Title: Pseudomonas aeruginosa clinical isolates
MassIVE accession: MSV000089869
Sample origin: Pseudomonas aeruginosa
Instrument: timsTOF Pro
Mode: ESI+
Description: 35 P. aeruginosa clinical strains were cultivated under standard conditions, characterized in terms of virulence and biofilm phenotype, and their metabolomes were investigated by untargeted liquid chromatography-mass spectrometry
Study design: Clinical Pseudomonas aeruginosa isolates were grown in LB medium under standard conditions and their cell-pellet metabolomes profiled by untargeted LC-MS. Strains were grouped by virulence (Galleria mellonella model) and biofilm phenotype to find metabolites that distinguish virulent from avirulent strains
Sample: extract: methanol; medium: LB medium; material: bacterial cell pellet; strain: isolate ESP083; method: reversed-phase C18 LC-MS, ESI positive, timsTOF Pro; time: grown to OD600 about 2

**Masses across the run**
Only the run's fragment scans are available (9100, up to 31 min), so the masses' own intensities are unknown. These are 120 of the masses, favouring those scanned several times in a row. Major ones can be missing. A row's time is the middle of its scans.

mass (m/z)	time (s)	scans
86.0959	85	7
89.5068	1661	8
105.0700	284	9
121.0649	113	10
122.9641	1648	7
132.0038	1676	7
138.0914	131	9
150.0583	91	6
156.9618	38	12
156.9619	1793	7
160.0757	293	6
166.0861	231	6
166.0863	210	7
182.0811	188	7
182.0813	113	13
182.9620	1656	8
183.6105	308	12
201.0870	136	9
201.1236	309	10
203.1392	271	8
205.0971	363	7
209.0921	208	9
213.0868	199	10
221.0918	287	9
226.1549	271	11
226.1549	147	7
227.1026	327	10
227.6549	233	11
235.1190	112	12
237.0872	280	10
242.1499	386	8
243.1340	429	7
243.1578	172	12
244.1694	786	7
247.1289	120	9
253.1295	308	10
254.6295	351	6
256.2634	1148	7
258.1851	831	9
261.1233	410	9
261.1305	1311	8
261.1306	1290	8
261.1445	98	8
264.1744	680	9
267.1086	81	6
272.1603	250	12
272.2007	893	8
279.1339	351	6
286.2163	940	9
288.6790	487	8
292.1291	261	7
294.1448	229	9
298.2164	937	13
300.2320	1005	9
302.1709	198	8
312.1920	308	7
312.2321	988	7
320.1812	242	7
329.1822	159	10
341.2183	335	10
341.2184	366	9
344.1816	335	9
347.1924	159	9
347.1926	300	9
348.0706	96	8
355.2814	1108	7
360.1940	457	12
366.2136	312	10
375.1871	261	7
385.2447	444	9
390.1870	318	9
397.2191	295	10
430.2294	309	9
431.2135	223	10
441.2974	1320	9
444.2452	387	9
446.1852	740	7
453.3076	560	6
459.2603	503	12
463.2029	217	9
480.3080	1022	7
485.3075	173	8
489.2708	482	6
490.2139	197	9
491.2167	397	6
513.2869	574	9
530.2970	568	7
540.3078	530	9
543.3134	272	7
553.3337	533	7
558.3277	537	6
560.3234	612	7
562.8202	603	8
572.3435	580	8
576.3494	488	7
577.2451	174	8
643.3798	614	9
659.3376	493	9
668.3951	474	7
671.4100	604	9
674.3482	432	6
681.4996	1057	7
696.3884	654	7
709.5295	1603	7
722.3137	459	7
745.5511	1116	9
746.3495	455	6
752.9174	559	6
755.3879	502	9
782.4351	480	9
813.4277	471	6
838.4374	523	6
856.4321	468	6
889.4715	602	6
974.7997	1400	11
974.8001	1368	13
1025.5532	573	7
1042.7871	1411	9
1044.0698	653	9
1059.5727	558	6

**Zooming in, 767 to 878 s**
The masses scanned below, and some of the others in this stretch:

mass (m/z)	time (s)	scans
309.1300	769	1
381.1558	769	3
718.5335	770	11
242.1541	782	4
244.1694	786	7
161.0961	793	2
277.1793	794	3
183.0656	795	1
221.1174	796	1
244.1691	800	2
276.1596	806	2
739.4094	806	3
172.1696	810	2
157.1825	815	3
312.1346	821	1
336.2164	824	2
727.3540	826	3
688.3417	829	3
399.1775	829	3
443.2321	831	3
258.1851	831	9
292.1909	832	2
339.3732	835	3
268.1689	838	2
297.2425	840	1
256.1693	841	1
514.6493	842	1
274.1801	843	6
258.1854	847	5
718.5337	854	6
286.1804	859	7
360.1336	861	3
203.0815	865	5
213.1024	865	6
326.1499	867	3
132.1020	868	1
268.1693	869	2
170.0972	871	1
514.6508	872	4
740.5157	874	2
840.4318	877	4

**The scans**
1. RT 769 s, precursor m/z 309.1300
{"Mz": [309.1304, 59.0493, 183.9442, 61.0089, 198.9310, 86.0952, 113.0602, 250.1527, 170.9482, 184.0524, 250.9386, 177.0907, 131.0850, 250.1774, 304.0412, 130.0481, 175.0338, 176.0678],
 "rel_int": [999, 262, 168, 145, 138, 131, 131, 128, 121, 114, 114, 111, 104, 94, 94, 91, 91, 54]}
Fragments with one fitting formula: 131.0850 C10H11+, 113.0602 C6H9O2+, 59.0493 C3H7O+. No confident formula. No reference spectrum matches.

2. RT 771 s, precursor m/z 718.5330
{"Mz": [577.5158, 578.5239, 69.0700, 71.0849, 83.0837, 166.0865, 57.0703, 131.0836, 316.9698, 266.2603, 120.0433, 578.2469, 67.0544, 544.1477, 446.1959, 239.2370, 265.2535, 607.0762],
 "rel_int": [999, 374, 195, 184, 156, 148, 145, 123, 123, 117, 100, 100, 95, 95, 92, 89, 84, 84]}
Losses from the precursor: C2H8NO4P to 577.5158. Fragments with one fitting formula: 166.0865 C9H12NO2+, 69.0700 C5H9+, 67.0544 C5H7+, 57.0703 C4H9+. No confident formula. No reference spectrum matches.

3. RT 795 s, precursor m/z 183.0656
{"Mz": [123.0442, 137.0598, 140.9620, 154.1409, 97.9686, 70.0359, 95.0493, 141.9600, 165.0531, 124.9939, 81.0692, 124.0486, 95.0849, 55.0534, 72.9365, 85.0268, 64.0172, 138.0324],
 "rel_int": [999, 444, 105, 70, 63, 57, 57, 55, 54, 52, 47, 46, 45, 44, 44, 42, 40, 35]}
Ion C9H11O4+, likely [M+H]+ of C9H10O4; structure open. This scan alone may not settle the call.
Peak assignments: 137.0598: C8H9O2+ | 123.0442: C7H7O2+ | 95.0849: C7H11+ | 95.0493: C6H7O+ | 81.0692: C6H9+ | 55.0534: C4H7+

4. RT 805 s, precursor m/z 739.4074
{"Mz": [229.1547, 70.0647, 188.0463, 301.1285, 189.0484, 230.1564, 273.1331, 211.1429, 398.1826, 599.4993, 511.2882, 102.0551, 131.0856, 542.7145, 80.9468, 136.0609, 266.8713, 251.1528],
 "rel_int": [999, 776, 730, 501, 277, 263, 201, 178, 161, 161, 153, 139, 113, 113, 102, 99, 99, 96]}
Fragments with one fitting formula: 131.0856 C10H11+, 102.0551 C4H8NO2+, 70.0647 C4H8N+. No confident formula. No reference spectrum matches.

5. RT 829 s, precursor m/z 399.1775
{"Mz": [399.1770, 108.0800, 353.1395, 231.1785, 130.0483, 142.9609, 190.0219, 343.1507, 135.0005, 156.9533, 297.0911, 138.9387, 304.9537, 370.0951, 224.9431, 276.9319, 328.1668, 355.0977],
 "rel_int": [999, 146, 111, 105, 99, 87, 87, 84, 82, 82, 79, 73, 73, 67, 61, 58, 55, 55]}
Tentative composition C21H28NaO6+. This scan alone may not settle the call.

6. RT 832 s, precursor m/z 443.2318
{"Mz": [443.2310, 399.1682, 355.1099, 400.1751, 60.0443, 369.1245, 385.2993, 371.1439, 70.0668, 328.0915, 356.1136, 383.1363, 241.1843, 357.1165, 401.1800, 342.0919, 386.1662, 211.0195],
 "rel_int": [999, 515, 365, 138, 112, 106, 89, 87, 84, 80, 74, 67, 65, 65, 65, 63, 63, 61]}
Tentative composition C28H31N2O3+.

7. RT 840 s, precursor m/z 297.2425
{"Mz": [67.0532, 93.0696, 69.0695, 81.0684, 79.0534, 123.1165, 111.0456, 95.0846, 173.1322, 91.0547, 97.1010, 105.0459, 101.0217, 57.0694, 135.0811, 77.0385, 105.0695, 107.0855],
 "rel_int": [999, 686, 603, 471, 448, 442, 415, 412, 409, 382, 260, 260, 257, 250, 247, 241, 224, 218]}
Ion formula C18H33O3+; adduct and structure open.

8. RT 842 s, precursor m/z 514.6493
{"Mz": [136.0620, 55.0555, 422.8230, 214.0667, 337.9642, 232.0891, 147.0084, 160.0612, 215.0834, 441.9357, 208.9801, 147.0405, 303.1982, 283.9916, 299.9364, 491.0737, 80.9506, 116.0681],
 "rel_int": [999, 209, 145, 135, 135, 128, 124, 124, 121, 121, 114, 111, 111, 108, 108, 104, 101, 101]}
Fragments with one fitting formula: 136.0620 C5H6N5+. No confident formula. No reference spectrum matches.

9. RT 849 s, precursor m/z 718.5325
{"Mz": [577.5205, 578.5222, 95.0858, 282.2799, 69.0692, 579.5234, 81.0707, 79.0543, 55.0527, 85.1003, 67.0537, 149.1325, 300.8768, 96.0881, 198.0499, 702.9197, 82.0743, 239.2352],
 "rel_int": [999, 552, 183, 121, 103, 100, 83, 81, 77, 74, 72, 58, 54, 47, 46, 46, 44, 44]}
Fragments with one fitting formula: 149.1325 C11H17+, 95.0858 C7H11+, 79.0543 C6H7+, 67.0537 C5H7+. No confident formula. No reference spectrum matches.

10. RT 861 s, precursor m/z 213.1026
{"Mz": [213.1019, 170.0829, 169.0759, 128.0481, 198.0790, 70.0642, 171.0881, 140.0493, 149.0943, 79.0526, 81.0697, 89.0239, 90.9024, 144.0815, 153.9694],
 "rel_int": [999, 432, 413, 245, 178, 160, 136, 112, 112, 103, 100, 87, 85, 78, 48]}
Ion C13H13N2O+, likely [M+H]+ of C13H12N2O; structure open.
Ranked candidates for C13H12N2O [M+H]+: 0.39 Harmine, COc1ccc2c(c1)[nH]c1c(C)nccc12 | 0.09 6-Methoxyharman, COc1ccc2[nH]c3c(C)nccc3c2c1 | 0.04 7-methoxy-1-methyl-2H-pyrido[3,4-b]indole, COc1ccc2c3cc[nH]c(C)c-3nc2c1 | 0.48 other
Peak assignments: 213.1019: C13H13N2O+ (precursor) | 198.0790: C12H10N2O+• | 170.0829: C11H10N2+• | 169.0759: C11H9N2+ | 144.0815: C10H10N+ | 140.0493: C10H6N+ | 81.0697: C6H9+ | 70.0642: C4H8N+

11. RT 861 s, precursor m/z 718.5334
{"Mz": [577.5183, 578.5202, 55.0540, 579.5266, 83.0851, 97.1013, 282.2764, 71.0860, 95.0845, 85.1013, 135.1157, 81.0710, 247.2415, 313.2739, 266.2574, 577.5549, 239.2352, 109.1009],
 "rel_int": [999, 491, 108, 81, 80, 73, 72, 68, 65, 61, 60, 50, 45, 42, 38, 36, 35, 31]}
Fragments with one fitting formula: 97.1013 C7H13+, 85.1013 C6H13+, 83.0851 C6H11+, 71.0860 C5H11+, 55.0540 C4H7+. No confident formula. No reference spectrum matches.

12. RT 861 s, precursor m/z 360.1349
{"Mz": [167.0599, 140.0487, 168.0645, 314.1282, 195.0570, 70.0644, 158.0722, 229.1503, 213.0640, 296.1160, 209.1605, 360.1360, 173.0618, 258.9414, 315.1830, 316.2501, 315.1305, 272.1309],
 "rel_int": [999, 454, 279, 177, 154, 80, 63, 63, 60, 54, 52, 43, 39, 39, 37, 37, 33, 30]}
Ion C21H18N3O3+, likely [M+H]+ of C21H17N3O3; structure open. This scan alone may not settle the call.
Ranked candidates for C21H17N3O3 [M+H]+: 0.06 O=C(NC(Cc1ccccc1)C(=O)O)c1nccc2c1[nH]c1ccccc12 | 0.06 O=C(NC(Cc1ccccc1)C(=O)O)c1cc2c(cn1)[nH]c1ccccc12 | 0.88 other
Peak assignments: 360.1360: C21H18N3O3+ (precursor) | 314.1282: C20H16N3O+ | 167.0599: C11H7N2+ | 158.0722: C9H8N3+ | 140.0487: C10H6N+ | 70.0644: C4H8N+

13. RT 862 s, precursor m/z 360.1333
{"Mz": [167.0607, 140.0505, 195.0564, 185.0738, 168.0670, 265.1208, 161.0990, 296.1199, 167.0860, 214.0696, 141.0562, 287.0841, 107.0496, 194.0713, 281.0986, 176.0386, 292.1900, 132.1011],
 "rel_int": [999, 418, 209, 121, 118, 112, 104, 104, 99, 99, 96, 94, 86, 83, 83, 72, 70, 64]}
Tentatively O=C(NC(Cc1ccccc1)C(=O)O)c1nccc2c1[nH]c1ccccc12 (C21H17N3O3, [M+H]+). Class: Carboxylic acids and derivatives. This scan alone may not settle the call.
Ranked candidates for C21H17N3O3 [M+H]+: 0.55 O=C(NC(Cc1ccccc1)C(=O)O)c1nccc2c1[nH]c1ccccc12 | 0.05 O=C(NC(Cc1ccccc1)C(=O)O)c1cc2c(cn1)[nH]c1ccccc12 | 0.40 other
Peak assignments: 265.1208: C16H15N3O+• | 194.0713: C12H8N3+ | 167.0860: C13H11+ | 167.0607: C11H7N2+ | 140.0505: C10H6N+ | 107.0496: C7H7O+

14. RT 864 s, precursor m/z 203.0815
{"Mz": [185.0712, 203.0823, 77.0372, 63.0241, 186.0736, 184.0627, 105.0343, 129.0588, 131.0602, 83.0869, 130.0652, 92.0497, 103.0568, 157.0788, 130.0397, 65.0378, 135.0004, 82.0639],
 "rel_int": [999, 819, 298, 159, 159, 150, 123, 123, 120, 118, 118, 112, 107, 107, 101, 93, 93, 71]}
Ion C11H11N2O2+, likely [M+H]+ of C11H10N2O2; structure open.
Ranked candidates for C11H10N2O2 [M+H]+: 0.29 Vasicinone, O=c1c2ccccc2nc2n1CCC2O | 0.71 other
Peak assignments: 203.0823: C11H11N2O2+ (precursor) | 185.0712: C11H9N2O+ | 184.0627: C11H8N2O+• | 131.0602: C8H7N2+ | 130.0652: C9H8N+ | 105.0343: C7H5O+ | 92.0497: C6H6N+ | 65.0378: C5H5+

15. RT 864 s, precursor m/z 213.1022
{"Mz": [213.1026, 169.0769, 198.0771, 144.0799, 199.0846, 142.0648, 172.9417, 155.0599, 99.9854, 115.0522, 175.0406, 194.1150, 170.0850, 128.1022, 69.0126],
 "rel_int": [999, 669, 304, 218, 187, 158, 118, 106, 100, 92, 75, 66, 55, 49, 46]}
Ion C13H13N2O+, likely [M+H]+ of C13H12N2O; structure open. This scan alone may not settle the call.
Ranked candidates for C13H12N2O [M+H]+: 0.31 Harmine, COc1ccc2c(c1)[nH]c1c(C)nccc12 | 0.18 6-Methoxyharman, COc1ccc2[nH]c3c(C)nccc3c2c1 | 0.14 7-methoxy-1-methyl-2H-pyrido[3,4-b]indole, COc1ccc2c3cc[nH]c(C)c-3nc2c1 | 0.37 other
Peak assignments: 213.1026: C13H13N2O+ (precursor) | 169.0769: C11H9N2+ | 155.0599: C10H7N2+ | 144.0799: C10H10N+ | 142.0648: C10H8N+

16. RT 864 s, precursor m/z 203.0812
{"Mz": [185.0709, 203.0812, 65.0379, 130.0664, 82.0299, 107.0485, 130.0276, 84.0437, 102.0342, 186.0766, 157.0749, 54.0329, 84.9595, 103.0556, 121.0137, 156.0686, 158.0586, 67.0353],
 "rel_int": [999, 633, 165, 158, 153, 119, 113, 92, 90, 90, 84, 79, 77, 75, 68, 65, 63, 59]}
[M+H]+ of C11H10N2O2, probably Vasicinone, O=c1c2ccccc2nc2n1CCC2O. Class: Diazanaphthalenes. This scan alone may not settle the call.
Ranked candidates for C11H10N2O2 [M+H]+: 0.83 Vasicinone, O=c1c2ccccc2nc2n1CCC2O | 0.17 other
Peak assignments: 203.0812: C11H11N2O2+ (precursor) | 185.0709: C11H9N2O+ | 107.0485: C7H7O+ | 102.0342: C7H4N+ | 84.0437: C4H6NO+ | 65.0379: C5H5+ | 54.0329: C3H4N+

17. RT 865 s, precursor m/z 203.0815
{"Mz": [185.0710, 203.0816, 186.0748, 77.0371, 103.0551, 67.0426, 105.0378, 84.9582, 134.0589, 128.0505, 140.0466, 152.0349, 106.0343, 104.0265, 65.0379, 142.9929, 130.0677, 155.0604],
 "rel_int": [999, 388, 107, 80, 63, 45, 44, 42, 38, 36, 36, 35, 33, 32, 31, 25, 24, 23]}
[M+H]+ of C11H10N2O2, probably Vasicinone, O=c1c2ccccc2nc2n1CCC2O. Class: Diazanaphthalenes. This scan alone may not settle the call.
Ranked candidates for C11H10N2O2 [M+H]+: 0.81 Vasicinone, O=c1c2ccccc2nc2n1CCC2O | 0.19 other
Peak assignments: 203.0816: C11H11N2O2+ (precursor) | 185.0710: C11H9N2O+ | 103.0551: C8H7+

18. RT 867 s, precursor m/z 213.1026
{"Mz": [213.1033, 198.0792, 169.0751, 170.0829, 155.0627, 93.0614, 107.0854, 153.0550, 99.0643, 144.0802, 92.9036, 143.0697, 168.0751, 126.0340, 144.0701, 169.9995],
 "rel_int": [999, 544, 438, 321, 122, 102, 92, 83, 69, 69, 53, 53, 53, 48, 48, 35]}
Ion C13H13N2O+, likely [M+H]+ of C13H12N2O; structure open. This scan alone may not settle the call.
Ranked candidates for C13H12N2O [M+H]+: 0.35 Harmine, COc1ccc2c(c1)[nH]c1c(C)nccc12 | 0.08 6-Methoxyharman, COc1ccc2[nH]c3c(C)nccc3c2c1 | 0.57 other
Peak assignments: 213.1033: C13H13N2O+ (precursor) | 198.0792: C12H10N2O+• | 169.0751: C11H9N2+ | 144.0802: C10H10N+

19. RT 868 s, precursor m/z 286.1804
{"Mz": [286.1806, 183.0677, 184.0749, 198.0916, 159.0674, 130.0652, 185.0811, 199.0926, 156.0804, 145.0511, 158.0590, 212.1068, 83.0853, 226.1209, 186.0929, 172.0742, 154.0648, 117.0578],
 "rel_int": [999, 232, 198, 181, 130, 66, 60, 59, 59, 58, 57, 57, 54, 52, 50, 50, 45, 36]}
Fragments with one fitting formula: 156.0804 C11H10N+, 130.0652 C9H8N+, 83.0853 C6H11+. No confident formula. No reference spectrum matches.

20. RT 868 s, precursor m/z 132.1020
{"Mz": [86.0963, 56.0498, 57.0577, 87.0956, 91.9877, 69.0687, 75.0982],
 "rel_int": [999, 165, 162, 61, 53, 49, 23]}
[M+H]+ of C6H13NO2; a weak lead is Isoleucine, CCC(C)C(N)C(=O)O or something close to it. Class: Carboxylic acids and derivatives.
Peak assignments: 86.0963: C5H12N+ | 56.0498: C3H6N+

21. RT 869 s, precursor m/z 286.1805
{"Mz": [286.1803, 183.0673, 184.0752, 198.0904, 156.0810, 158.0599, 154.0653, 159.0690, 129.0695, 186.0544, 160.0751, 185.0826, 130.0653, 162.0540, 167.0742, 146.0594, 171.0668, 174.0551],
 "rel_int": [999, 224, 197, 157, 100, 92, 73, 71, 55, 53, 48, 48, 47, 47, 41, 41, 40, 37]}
Fragments with one fitting formula: 156.0810 C11H10N+, 130.0653 C9H8N+, 129.0695 C10H9+. No confident formula. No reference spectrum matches.

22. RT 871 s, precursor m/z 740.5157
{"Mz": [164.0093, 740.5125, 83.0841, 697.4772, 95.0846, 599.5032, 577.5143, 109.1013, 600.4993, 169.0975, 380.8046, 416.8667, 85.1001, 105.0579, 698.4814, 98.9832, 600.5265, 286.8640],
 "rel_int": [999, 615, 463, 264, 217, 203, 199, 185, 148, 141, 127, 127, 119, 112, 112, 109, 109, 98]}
Fragments with one fitting formula: 169.0975 C8H13N2O2+, 109.1013 C8H13+. No confident formula. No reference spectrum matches.

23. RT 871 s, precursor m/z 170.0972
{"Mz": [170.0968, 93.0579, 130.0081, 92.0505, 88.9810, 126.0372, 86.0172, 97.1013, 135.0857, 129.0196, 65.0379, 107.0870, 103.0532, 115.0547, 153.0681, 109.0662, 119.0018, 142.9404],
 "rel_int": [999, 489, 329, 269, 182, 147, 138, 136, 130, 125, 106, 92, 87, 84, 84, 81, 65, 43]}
Losses from the precursor: C6H6 to 92.0505. Fragments with one fitting formula: 115.0547 C9H7+. No confident formula. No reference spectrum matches.

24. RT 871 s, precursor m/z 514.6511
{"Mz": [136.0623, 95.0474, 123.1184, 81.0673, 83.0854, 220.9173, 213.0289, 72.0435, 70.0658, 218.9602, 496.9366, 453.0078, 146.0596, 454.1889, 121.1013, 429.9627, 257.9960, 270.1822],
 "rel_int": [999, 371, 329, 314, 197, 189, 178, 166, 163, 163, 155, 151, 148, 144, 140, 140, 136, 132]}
Fragments with one fitting formula: 121.1013 C9H13+, 83.0854 C6H11+. No confident formula. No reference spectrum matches.

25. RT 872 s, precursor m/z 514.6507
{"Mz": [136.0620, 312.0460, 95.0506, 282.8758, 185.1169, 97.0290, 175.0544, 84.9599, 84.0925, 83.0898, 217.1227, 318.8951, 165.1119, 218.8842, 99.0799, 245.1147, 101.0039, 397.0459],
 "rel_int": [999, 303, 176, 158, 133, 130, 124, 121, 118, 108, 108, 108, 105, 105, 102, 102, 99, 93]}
Fragments with one fitting formula: 136.0620 C5H6N5+, 97.0290 C5H5O2+. No confident formula. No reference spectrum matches.

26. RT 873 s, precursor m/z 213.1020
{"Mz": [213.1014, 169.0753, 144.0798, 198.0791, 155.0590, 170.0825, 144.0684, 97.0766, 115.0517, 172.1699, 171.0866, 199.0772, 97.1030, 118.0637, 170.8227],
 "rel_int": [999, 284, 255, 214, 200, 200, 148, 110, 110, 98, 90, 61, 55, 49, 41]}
Ion formula C13H13N2O+; adduct and structure open. This scan alone may not settle the call.

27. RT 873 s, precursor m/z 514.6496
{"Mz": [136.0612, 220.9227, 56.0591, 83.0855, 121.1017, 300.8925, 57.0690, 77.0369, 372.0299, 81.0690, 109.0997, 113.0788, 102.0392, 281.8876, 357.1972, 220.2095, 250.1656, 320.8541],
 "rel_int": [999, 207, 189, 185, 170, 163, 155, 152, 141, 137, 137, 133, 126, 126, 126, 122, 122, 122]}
Fragments with one fitting formula: 121.1017 C9H13+, 83.0855 C6H11+. No confident formula. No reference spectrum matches.

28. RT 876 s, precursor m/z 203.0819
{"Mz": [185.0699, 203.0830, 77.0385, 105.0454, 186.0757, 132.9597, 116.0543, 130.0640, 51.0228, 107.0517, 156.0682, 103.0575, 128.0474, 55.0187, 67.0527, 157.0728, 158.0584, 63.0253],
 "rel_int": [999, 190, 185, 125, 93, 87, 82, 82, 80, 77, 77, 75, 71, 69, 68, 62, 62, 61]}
Ion formula C11H11N2O2+; adduct and structure open. This scan alone may not settle the call.

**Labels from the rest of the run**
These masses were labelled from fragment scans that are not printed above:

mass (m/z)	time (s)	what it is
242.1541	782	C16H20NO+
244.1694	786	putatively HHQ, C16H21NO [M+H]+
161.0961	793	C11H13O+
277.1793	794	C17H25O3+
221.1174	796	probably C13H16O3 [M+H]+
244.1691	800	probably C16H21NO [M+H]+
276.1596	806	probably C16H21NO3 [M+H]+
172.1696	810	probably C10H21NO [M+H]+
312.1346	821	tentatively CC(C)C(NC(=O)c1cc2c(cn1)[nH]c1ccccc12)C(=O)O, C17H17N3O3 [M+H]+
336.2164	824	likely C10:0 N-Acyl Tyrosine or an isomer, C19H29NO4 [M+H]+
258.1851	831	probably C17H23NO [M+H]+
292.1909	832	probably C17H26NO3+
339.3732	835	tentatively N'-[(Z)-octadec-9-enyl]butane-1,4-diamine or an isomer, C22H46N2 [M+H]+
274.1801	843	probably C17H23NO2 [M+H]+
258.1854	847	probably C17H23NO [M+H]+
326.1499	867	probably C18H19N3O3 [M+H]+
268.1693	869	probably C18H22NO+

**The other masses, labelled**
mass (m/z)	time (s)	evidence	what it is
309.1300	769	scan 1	unassigned
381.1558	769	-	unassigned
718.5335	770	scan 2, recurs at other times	unassigned (perhaps background, or a peak's tail)
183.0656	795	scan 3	probably C9H10O4 [M+H]+
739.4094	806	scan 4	unassigned
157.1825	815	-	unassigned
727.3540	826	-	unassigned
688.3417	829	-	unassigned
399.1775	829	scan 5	tentatively C21H28NaO6+
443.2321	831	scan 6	tentatively C28H31N2O3+
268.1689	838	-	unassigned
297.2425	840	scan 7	probably C18H33O3+
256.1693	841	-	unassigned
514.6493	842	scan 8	unassigned
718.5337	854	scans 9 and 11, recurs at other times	unassigned (perhaps background, or a peak's tail)
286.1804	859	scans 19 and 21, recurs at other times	unassigned (perhaps background, or a peak's tail)
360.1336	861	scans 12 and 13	tentatively O=C(NC(Cc1ccccc1)C(=O)O)c1nccc2c1[nH]c1ccccc12, C21H17N3O3 [M+H]+
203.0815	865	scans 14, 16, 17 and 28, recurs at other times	likely Vasicinone, C11H10N2O2 [M+H]+ (perhaps background, or a peak's tail)
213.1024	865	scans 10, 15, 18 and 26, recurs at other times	probably C13H12N2O [M+H]+ (perhaps background, or a peak's tail)
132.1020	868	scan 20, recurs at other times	tentatively Isoleucine or an isomer, C6H13NO2 [M+H]+ (perhaps background, or a peak's tail)
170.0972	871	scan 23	unassigned
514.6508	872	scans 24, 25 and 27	unassigned
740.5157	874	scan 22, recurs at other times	unassigned (perhaps background, or a peak's tail)
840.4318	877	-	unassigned